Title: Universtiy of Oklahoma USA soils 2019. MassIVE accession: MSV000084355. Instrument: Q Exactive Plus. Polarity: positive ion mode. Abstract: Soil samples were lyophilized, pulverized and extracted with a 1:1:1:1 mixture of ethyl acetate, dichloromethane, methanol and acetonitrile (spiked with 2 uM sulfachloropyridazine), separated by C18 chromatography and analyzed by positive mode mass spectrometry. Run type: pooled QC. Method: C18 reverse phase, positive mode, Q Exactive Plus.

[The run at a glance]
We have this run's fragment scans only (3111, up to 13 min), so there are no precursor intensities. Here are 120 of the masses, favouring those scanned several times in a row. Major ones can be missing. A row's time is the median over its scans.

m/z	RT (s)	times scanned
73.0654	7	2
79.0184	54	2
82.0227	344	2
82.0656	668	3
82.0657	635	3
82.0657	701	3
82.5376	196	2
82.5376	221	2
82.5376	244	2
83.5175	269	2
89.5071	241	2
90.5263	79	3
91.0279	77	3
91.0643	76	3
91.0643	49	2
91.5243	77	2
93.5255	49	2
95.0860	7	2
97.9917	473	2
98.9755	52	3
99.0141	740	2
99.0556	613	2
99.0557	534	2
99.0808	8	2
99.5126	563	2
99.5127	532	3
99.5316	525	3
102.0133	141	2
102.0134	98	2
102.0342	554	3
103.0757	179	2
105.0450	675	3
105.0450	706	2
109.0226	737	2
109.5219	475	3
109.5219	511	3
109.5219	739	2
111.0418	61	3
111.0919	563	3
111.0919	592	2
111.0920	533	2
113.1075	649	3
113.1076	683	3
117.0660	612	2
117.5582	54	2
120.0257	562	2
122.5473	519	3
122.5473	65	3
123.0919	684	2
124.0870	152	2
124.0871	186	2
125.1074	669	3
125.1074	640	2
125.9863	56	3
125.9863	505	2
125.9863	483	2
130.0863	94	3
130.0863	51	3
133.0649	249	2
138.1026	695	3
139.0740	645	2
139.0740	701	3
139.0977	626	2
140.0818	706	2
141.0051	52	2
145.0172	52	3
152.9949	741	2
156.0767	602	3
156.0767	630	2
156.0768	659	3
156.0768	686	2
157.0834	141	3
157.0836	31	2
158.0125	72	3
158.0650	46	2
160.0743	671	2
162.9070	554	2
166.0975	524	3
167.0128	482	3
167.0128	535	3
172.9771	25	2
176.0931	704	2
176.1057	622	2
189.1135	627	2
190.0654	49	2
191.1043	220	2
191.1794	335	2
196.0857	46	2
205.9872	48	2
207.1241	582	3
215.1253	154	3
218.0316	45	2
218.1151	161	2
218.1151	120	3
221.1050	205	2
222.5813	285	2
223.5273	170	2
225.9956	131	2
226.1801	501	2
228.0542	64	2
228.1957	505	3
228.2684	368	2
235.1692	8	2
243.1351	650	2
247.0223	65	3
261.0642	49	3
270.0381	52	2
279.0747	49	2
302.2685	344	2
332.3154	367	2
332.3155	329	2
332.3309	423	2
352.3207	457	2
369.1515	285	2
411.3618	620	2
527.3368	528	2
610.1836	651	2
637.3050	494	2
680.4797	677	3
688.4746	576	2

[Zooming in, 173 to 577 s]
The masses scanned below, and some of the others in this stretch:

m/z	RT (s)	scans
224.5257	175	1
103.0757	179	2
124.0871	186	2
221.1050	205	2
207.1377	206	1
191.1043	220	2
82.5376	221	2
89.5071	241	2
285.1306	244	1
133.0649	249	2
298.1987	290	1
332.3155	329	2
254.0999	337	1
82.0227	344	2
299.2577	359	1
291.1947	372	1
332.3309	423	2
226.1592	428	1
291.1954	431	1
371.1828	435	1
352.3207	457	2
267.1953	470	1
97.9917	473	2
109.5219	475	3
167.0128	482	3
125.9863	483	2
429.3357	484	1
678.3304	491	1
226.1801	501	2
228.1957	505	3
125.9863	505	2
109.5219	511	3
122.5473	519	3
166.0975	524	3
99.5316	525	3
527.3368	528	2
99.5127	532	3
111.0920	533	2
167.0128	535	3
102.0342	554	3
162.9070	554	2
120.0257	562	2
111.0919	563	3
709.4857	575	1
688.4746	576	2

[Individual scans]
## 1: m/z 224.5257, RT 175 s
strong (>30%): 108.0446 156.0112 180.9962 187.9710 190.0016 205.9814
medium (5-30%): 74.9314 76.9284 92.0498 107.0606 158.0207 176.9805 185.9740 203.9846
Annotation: Formula: undetermined. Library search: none.

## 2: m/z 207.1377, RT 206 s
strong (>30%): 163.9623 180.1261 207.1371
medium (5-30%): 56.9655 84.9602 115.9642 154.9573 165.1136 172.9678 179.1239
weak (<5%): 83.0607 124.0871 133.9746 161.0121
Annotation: Ion formula probably C13H19O2+. This spectrum alone may not be enough to confirm it. Some main peaks are unassigned, so the spectrum may be mixed.

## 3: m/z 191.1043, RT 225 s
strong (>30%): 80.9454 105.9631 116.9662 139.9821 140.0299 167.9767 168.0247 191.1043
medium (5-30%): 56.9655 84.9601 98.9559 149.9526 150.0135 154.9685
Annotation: Reads as inorganic or metal-containing ion. (p = 0.80)

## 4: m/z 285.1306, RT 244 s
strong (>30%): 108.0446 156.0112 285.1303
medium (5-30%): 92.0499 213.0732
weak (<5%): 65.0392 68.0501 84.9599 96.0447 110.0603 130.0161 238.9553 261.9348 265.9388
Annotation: Low-mass fragments fit 110.0603 C6H8NO+, 108.0446 C6H6NO+, 68.0501 C4H6N+, 65.0392 C5H5+. Formula: undetermined. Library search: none.

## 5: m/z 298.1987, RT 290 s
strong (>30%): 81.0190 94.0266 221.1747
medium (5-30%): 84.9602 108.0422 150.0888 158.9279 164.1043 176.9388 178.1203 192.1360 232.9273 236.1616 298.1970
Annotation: Tentative formulas, best first: C14H29NNaO4+ 0.20. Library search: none.

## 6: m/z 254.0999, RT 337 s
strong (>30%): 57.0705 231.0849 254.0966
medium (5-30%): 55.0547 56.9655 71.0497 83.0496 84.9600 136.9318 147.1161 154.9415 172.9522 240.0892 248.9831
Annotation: Low-mass fragments fit 83.0496 C5H7O+, 71.0497 C4H7O+, 57.0705 C4H9+, 55.0547 C4H7+. Formula: undetermined. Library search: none.

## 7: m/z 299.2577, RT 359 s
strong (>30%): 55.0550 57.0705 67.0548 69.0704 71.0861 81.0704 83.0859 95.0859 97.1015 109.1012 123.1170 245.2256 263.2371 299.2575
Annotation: Ion C18H35O3+, likely [M+H]+ of C18H34O3; structure open. (p = 0.83). Likely class: Fatty Acyls.
Peak assignments:
- 299.2575 = C18H35O3+ (precursor)
- 263.2371 = C18H31O+ loss of 2 H2O
- 245.2256 = C18H29+ loss of 3 H2O
- 123.1170 = C9H15+
- 109.1012 = C8H13+
- 97.1015 = C7H13+
- 95.0859 = C7H11+
- 83.0859 = C6H11+
- 81.0704 = C6H9+
- 71.0861 = C5H11+
- 69.0704 = C5H9+
- 67.0548 = C5H7+
- 57.0705 = C4H9+
- 55.0550 = C4H7+

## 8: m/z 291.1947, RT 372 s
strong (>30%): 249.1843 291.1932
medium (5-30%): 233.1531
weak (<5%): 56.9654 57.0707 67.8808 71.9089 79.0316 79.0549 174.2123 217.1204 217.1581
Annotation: Neutral losses: C2H2O to 249.1843. Tentative formulas, best first: C18H27O3+ 0.65. Assuming C18H27O3+: assigned product ions: 249.1843 C16H25O2+, 233.1531 C15H21O2+. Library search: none.

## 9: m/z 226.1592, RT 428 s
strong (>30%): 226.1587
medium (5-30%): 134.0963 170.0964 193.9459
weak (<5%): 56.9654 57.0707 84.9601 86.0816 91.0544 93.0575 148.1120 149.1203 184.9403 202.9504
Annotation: Ion formula probably C16H20N+. This spectrum alone may not be enough to confirm it. (p = 0.78).
Peak assignments:
- 226.1587 = C16H20N+ (precursor)
- 170.0964 = C12H12N+ loss of C4H8
- 148.1120 = C10H14N+ loss of C6H6
- 134.0963 = C9H12N+ loss of C7H8
- 91.0544 = C7H7+
- 57.0707 = C4H9+

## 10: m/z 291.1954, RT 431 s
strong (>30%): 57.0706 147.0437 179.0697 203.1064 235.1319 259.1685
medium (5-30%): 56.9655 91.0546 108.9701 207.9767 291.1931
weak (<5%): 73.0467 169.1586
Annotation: [M+H]+ of C18H26O3; best candidate, uncertain: COC(=O)C=Cc1cc(C(C)(C)C)c(O)c(C(C)(C)C)c1. (p = 0.56). Likely class: Cinnamic acids and derivatives.
Peak assignments:
- 291.1931 = C18H27O3+ (precursor)
- 259.1685 = C17H23O2+ loss of CH4O
- 203.1064 = C13H15O2+ loss of C5H12O
- 179.0697 = C10H11O3+
- 169.1586 = C11H21O+
- 147.0437 = C9H7O2+
- 91.0546 = C7H7+
- 57.0706 = C4H9+
Ranked candidates for C18H26O3 [M+H]+:
- COC(=O)C=Cc1cc(C(C)(C)C)c(O)c(C(C)(C)C)c1: 0.56
- COC(=O)C=Cc1cc(C(C)(C)C)cc(C(C)(C)C)c1O: 0.09
- none of these: 0.35

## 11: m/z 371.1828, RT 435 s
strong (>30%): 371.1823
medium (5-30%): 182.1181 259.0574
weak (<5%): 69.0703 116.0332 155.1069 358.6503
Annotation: Ion formula probably C20H28NaO5+. (p = 0.68).
Peak assignments:
- 371.1823 = C20H28NaO5+ (precursor)
- 259.0574 = C12H12NaO5+
- 155.1069 = C9H15O2+
- 69.0703 = C5H9+

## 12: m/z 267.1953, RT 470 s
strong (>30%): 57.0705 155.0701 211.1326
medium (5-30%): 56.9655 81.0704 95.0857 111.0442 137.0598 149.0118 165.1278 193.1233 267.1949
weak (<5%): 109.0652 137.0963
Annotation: Ion C16H27O3+, likely [M+H]+ of C16H26O3; structure open. (p = 0.84).
Peak assignments:
- 267.1949 = C16H27O3+ (precursor)
- 211.1326 = C12H19O3+ loss of C4H8
- 193.1233 = C12H17O2+ loss of C4H10O
- 165.1278 = C11H17O+
- 155.0701 = C8H11O3+
- 137.0963 = C9H13O+
- 137.0598 = C8H9O2+
- 111.0442 = C6H7O2+
- 109.0652 = C7H9O+
- 95.0857 = C7H11+
- 81.0704 = C6H9+
- 57.0705 = C4H9+

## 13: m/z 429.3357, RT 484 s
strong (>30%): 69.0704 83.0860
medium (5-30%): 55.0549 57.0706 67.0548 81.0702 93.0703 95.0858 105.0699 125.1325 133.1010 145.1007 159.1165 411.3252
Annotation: Putatively Ergosterol peroxide (C28H44O3, [M+H]+): CC(C)C(C)C=CC(C)C1CCC2C1(C)CCC1C23C=CC2(CC(O)CCC12C)OO3. Belongs to Lipids and lipid-like molecules > Steroids and steroid derivatives.
Peak assignments:
- 411.3252 = C28H43O2+ loss of H2O
- 159.1165 = C12H15+
- 145.1007 = C11H13+
- 133.1010 = C10H13+
- 125.1325 = C9H17+
- 105.0699 = C8H9+
- 95.0858 = C7H11+
- 93.0703 = C7H9+
- 83.0860 = C6H11+
- 81.0702 = C6H9+
- 69.0704 = C5H9+
- 67.0548 = C5H7+
- 57.0706 = C4H9+
- 55.0549 = C4H7+

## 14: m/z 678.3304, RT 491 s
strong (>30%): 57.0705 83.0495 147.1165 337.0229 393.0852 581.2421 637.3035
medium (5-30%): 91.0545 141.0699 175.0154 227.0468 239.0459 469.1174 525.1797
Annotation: Low-mass fragments fit 147.1165 C11H15+, 141.0699 C11H9+, 91.0545 C7H7+, 83.0495 C5H7O+, 57.0705 C4H9+. Possible markers: 91.0545 (benzyl or tropylium). Formula: undetermined. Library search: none.

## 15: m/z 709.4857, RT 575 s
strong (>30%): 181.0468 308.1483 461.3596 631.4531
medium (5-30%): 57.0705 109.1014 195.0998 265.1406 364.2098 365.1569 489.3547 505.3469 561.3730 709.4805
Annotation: Low-mass fragments fit 109.1014 C8H13+, 57.0705 C4H9+. Formula: undetermined. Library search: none.

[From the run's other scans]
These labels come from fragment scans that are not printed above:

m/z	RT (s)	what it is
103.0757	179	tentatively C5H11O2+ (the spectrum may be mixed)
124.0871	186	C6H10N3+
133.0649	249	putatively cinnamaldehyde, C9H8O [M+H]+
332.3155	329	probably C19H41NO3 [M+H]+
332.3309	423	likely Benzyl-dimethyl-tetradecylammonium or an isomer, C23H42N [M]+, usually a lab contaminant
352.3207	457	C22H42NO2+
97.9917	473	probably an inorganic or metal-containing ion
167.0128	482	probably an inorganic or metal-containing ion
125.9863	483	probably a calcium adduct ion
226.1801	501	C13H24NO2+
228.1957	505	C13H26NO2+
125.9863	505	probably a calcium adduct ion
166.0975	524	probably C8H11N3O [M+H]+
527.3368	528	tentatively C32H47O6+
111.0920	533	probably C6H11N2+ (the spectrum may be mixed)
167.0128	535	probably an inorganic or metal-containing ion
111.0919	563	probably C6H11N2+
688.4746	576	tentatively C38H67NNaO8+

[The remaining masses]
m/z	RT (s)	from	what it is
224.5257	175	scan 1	unknown
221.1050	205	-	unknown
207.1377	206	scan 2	tentatively C13H19O2+ (the spectrum may be mixed)
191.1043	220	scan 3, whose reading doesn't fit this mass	unknown
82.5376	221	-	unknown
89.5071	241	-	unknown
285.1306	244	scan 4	unknown
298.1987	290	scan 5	unknown
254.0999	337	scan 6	unknown
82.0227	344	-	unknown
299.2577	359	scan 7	probably C18H34O3 [M+H]+
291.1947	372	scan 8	unknown
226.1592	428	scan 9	tentatively C16H20N+
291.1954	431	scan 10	tentatively COC(=O)C=Cc1cc(C(C)(C)C)c(O)c(C(C)(C)C)c1, C18H26O3 [M+H]+, usually a lab contaminant
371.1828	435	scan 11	tentatively C20H28NaO5+
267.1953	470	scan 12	probably C16H26O3 [M+H]+
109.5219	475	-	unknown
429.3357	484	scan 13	putatively Ergosterol peroxide, C28H44O3 [M+H]+
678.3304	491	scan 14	unknown
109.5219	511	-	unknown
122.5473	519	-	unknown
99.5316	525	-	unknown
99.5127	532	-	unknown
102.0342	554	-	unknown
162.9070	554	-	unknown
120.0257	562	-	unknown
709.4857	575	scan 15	unknown